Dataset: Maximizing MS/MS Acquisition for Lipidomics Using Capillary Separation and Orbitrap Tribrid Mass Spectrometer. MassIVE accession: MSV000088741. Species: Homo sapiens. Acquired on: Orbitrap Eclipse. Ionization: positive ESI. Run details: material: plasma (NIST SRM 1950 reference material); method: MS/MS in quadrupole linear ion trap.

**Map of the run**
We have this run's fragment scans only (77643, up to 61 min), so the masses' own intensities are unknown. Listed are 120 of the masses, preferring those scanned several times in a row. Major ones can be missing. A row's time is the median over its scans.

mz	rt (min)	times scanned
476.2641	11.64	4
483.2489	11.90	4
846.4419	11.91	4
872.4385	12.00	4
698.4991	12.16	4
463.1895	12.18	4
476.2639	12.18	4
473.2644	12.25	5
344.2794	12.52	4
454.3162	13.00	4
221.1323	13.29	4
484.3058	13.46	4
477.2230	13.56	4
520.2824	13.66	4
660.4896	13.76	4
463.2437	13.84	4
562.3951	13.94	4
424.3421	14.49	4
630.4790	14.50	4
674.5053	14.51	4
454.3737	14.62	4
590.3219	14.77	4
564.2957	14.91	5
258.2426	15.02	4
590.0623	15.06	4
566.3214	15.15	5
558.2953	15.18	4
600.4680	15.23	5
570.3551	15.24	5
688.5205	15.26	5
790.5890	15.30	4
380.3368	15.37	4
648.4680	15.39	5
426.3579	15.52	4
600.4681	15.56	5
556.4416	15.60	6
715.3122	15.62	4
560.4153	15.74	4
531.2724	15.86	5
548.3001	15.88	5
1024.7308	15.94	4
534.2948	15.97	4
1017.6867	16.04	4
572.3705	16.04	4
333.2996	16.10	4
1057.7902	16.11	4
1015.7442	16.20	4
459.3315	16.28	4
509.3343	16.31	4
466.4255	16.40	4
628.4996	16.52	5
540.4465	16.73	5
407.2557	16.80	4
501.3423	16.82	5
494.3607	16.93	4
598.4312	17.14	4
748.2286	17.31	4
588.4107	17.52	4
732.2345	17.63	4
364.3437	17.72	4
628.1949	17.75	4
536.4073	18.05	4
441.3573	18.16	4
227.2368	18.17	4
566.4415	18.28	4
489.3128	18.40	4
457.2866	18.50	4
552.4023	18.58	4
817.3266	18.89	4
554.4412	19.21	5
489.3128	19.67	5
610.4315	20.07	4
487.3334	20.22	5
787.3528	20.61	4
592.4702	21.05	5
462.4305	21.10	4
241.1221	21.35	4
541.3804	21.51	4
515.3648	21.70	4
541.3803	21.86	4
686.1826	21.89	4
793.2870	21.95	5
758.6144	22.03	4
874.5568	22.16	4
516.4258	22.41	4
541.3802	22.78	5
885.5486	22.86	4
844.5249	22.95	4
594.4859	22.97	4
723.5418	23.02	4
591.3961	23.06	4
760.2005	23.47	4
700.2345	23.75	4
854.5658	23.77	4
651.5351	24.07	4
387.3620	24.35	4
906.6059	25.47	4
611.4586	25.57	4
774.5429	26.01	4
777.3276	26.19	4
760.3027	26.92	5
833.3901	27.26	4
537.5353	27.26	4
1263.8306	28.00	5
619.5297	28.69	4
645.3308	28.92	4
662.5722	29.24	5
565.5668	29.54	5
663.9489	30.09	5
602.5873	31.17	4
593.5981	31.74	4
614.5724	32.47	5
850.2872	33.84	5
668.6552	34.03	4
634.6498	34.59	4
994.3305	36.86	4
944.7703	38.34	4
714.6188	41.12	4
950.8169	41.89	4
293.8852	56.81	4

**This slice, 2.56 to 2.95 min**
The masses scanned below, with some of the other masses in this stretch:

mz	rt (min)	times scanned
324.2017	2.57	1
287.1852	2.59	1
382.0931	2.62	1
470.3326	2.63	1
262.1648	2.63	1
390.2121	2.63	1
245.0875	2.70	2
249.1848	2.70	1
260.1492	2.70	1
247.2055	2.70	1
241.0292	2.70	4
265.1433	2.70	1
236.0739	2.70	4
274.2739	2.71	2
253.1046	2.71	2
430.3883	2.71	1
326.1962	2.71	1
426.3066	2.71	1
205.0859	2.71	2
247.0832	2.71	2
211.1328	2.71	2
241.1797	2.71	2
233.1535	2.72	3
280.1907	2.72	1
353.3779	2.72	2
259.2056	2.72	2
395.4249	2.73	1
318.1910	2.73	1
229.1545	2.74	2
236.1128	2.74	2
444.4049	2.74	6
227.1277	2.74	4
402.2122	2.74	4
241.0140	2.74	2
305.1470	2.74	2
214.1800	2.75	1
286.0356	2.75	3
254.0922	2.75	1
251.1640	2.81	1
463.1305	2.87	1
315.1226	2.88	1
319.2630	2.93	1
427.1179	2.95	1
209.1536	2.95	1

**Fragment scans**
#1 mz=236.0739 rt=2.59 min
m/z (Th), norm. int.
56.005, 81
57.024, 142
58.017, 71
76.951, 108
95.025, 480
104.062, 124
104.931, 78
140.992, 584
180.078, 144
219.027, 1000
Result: Ion formula C12H14NO2S+; adduct and structure open. This scan alone may not settle the call. Some main peaks are unassigned, so the spectrum may be mixed.

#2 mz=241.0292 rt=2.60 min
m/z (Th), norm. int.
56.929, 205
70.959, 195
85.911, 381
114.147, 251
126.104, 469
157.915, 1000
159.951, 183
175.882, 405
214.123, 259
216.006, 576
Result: Ion formula probably C12H10NaO2S+. This ion alone may not settle the call. Some main peaks are unassigned, so the spectrum may be mixed.

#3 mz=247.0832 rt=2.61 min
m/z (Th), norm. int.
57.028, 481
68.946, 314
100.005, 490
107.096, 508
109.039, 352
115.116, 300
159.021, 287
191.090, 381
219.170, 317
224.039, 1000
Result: Formula: undetermined. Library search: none.

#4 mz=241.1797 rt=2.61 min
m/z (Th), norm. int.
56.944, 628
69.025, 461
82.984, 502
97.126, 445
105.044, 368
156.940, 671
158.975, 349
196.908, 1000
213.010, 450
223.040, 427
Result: Formula: undetermined. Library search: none.

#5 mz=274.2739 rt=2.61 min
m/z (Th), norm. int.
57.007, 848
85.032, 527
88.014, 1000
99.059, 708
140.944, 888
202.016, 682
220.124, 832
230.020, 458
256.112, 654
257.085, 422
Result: Ion formula probably C16H36NO2+.

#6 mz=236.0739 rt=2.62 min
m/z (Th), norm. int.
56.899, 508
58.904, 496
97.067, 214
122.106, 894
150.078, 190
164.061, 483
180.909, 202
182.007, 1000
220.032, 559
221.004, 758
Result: Ion formula C12H14NO2S+; adduct and structure open. This scan alone may not settle the call. Some main peaks are unassigned, so the spectrum may be mixed.

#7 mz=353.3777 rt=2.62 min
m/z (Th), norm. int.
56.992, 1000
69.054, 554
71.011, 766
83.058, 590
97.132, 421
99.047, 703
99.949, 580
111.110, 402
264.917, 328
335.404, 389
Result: Formula: undetermined. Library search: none.

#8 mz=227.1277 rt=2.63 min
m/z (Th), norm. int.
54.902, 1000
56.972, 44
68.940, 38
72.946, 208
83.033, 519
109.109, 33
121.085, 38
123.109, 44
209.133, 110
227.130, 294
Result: Ion formula C12H19O4+; adduct and structure open. This scan alone may not settle the call. Some main peaks are unassigned, so the spectrum may be mixed.

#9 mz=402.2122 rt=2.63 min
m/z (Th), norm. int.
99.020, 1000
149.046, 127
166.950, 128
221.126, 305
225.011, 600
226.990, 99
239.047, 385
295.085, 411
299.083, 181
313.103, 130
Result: Likely siloxane background ion. This scan alone may not settle the call.

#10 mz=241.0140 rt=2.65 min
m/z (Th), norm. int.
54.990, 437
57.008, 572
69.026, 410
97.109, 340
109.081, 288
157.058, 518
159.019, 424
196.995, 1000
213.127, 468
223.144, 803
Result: Formula: undetermined. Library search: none.

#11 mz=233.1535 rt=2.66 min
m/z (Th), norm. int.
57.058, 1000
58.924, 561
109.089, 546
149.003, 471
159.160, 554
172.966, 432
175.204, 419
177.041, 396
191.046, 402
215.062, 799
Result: Ion formula probably C15H21O2+. Some main peaks are unassigned, so the spectrum may be mixed.

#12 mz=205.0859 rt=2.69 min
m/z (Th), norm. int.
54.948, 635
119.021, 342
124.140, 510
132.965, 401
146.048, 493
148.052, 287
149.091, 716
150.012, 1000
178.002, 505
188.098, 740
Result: Ion formula probably C12H13O3+. Some main peaks are unassigned, so the spectrum may be mixed.

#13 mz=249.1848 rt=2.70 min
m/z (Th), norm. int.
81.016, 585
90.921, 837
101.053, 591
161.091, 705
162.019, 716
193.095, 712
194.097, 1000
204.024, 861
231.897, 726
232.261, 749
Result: Ion formula probably C16H25O2+. Some main peaks are unassigned, so the spectrum may be mixed.

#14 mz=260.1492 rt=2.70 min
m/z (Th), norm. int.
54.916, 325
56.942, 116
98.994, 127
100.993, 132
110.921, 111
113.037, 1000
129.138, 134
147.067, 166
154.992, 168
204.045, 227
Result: Ion formula probably C12H22NO5+. Some main peaks are unassigned, so the spectrum may be mixed.

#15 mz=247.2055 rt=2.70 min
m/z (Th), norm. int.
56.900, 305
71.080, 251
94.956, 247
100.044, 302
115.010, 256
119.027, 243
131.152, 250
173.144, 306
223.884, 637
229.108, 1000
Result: Formula: undetermined. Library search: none.

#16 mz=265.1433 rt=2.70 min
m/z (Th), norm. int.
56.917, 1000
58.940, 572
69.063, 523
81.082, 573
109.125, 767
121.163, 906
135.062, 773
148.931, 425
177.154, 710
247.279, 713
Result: Ion formula probably C15H21O4+. Some main peaks are unassigned, so the spectrum may be mixed.

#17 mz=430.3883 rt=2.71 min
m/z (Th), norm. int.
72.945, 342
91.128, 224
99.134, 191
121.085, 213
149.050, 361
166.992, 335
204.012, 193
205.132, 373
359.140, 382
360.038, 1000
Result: Formula: undetermined. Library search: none.

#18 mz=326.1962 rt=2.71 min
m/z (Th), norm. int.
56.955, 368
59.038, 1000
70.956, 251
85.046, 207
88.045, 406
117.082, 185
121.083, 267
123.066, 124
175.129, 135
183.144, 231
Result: Ion formula probably C17H28NO5+. This scan alone may not settle the call. Some main peaks are unassigned, so the spectrum may be mixed.

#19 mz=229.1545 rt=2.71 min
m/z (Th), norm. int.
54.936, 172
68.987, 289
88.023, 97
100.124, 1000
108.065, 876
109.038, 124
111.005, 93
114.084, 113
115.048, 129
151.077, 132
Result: Ion formula probably C11H21N2O3+.

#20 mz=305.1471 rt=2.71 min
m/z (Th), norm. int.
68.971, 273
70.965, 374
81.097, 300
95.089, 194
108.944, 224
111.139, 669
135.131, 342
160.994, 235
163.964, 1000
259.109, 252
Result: Ion formula probably C14H22N2NaO4+. This ion alone may not settle the call. Some main peaks are unassigned, so the spectrum may be mixed.

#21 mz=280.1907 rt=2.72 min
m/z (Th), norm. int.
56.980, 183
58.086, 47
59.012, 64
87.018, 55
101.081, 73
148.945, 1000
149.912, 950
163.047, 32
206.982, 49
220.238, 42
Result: Ion formula probably C16H26NO3+. Some main peaks are unassigned, so the spectrum may be mixed.

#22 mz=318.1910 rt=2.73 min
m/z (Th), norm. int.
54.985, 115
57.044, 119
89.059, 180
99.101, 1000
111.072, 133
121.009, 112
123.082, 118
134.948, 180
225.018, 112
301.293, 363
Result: Formula: undetermined. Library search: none.

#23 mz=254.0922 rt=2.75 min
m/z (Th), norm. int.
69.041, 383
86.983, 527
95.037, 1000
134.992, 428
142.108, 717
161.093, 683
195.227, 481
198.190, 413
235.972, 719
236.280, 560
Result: Formula: undetermined. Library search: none.

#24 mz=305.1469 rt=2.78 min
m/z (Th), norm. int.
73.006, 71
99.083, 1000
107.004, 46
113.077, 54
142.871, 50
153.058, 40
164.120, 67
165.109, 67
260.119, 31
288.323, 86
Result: Ion formula probably C14H22N2NaO4+. This ion alone may not settle the call. Some main peaks are unassigned, so the spectrum may be mixed.

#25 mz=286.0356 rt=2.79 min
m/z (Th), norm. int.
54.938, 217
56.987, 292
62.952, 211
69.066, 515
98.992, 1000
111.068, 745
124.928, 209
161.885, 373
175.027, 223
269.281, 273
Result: Formula: undetermined. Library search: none.

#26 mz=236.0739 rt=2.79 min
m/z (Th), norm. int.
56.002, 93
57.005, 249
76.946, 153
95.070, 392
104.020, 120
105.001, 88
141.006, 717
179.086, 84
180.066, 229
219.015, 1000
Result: Ion formula C12H14NO2S+; adduct and structure open. This scan alone may not settle the call. Some main peaks are unassigned, so the spectrum may be mixed.

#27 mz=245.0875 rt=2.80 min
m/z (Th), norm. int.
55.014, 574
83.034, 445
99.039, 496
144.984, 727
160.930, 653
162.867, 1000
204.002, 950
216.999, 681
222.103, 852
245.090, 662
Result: Neutral losses: C6H10O5 to 83.034. Formula: undetermined. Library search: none.

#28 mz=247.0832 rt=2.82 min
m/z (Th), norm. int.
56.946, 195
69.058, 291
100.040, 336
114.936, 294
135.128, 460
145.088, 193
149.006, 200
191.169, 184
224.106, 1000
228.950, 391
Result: Formula: undetermined. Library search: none.

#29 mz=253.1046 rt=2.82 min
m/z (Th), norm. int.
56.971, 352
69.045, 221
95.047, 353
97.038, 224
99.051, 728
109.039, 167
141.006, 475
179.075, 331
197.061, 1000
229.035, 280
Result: Formula: undetermined. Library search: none.

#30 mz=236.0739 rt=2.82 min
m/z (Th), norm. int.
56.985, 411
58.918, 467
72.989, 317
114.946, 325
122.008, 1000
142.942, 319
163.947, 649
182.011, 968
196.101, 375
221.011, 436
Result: Ion formula C12H14NO2S+; adduct and structure open. This scan alone may not settle the call. Some main peaks are unassigned, so the spectrum may be mixed.

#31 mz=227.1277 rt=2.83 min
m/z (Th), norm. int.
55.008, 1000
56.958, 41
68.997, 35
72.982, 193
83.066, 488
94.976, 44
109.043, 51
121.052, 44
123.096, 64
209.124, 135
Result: Ion formula C12H19O4+; adduct and structure open. This scan alone may not settle the call. Some main peaks are unassigned, so the spectrum may be mixed.

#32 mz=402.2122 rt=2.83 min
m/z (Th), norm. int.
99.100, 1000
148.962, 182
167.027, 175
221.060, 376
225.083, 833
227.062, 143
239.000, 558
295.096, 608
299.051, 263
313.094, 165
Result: Likely siloxane background ion. This scan alone may not settle the call.

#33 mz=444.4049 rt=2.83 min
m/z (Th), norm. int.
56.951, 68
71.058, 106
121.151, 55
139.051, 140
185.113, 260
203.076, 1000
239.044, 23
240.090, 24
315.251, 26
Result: Ion formula probably C26H54NO4+. This scan alone may not settle the call. Some main peaks are unassigned, so the spectrum may be mixed.

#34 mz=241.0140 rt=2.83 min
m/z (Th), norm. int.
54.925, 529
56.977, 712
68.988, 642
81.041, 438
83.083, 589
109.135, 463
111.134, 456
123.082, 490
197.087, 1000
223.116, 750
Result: Formula: undetermined. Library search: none.

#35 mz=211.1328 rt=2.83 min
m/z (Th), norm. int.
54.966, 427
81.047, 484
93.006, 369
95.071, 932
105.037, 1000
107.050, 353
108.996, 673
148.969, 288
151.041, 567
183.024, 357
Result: Formula: undetermined. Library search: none.

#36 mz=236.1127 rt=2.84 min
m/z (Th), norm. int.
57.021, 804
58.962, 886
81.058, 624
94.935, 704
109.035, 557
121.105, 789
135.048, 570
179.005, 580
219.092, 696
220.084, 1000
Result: Formula: undetermined. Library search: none.

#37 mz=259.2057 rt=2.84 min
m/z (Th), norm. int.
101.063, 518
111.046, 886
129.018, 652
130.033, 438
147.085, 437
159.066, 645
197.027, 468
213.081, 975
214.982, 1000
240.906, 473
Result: Ion formula probably C18H27O+. Some main peaks are unassigned, so the spectrum may be mixed.

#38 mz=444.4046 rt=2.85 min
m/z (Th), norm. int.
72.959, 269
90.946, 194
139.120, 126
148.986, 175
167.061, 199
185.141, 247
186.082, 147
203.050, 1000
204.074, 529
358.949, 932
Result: Ion formula probably C26H54NO4+. Some main peaks are unassigned, so the spectrum may be mixed.

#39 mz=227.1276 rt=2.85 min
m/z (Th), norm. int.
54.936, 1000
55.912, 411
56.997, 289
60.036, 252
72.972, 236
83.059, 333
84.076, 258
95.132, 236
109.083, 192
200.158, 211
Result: Ion formula C12H19O4+; adduct and structure open. This scan alone may not settle the call. Some main peaks are unassigned, so the spectrum may be mixed.

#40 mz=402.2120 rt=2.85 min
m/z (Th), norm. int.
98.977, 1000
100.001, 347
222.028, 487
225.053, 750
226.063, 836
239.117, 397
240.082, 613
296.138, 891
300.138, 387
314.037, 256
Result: Likely siloxane background ion. This scan alone may not settle the call.

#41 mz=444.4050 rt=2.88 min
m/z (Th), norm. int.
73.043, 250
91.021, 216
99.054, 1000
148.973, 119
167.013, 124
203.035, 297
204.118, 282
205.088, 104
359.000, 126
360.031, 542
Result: Ion formula C26H54NO4+; adduct and structure open. This scan alone may not settle the call. Some main peaks are unassigned, so the spectrum may be mixed.

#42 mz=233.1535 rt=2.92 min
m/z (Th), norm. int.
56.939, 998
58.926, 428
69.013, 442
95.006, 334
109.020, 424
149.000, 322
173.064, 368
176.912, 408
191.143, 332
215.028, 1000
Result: Neutral losses: C2H2O to 191.143. Formula: undetermined. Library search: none.

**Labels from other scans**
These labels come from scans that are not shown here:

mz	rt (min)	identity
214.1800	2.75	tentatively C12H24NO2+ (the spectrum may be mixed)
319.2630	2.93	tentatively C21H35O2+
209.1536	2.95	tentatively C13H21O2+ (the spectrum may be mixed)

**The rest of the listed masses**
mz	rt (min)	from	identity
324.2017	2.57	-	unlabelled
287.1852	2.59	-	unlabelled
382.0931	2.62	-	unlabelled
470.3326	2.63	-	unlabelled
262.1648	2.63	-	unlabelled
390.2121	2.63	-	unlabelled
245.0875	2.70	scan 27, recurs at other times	unlabelled (perhaps background, or a peak's tail)
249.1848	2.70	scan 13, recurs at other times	tentatively C16H25O2+ (the spectrum may be mixed) (perhaps background, or a peak's tail)
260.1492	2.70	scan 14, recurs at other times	tentatively C12H22NO5+ (the spectrum may be mixed) (perhaps background, or a peak's tail)
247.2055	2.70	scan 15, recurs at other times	unlabelled (perhaps background, or a peak's tail)
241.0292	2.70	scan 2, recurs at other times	tentatively C12H10NaO2S+ (the spectrum may be mixed) (perhaps background, or a peak's tail)
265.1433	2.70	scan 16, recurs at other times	tentatively C15H21O4+ (the spectrum may be mixed) (perhaps background, or a peak's tail)
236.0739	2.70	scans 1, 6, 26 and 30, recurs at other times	probably C12H14NO2S+ (the spectrum may be mixed) (perhaps background, or a peak's tail)
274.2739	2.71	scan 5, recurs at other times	tentatively C16H36NO2+ (perhaps background, or a peak's tail)
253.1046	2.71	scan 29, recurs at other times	unlabelled (perhaps background, or a peak's tail)
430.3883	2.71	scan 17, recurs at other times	unlabelled (perhaps background, or a peak's tail)
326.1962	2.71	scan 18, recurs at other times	tentatively C17H28NO5+ (the spectrum may be mixed) (perhaps background, or a peak's tail)
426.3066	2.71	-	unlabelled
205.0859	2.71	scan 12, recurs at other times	tentatively C12H13O3+ (the spectrum may be mixed) (perhaps background, or a peak's tail)
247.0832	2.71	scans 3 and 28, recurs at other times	unlabelled (perhaps background, or a peak's tail)
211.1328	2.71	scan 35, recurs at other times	unlabelled (perhaps background, or a peak's tail)
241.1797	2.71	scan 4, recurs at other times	unlabelled (perhaps background, or a peak's tail)
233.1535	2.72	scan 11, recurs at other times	tentatively C15H21O2+ (the spectrum may be mixed) (perhaps background, or a peak's tail)
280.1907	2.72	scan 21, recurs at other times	tentatively C16H26NO3+ (the spectrum may be mixed) (perhaps background, or a peak's tail)
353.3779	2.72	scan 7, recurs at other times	unlabelled (perhaps background, or a peak's tail)
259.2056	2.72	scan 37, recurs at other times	tentatively C18H27O+ (the spectrum may be mixed) (perhaps background, or a peak's tail)
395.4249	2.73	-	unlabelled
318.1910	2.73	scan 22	unlabelled
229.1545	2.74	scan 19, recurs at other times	tentatively C11H21N2O3+ (perhaps background, or a peak's tail)
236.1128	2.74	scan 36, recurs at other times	unlabelled (perhaps background, or a peak's tail)
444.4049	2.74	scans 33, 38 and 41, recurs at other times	tentatively C26H54NO4+ (the spectrum may be mixed) (perhaps background, or a peak's tail)
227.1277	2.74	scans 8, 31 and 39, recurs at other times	probably C12H19O4+ (the spectrum may be mixed) (perhaps background, or a peak's tail)
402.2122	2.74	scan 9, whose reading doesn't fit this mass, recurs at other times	unlabelled (perhaps background, or a peak's tail)
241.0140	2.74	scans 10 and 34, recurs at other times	unlabelled (perhaps background, or a peak's tail)
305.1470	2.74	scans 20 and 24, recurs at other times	tentatively C14H22N2NaO4+ (the spectrum may be mixed) (perhaps background, or a peak's tail)
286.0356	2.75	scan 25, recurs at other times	unlabelled (perhaps background, or a peak's tail)
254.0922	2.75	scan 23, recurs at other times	unlabelled (perhaps background, or a peak's tail)
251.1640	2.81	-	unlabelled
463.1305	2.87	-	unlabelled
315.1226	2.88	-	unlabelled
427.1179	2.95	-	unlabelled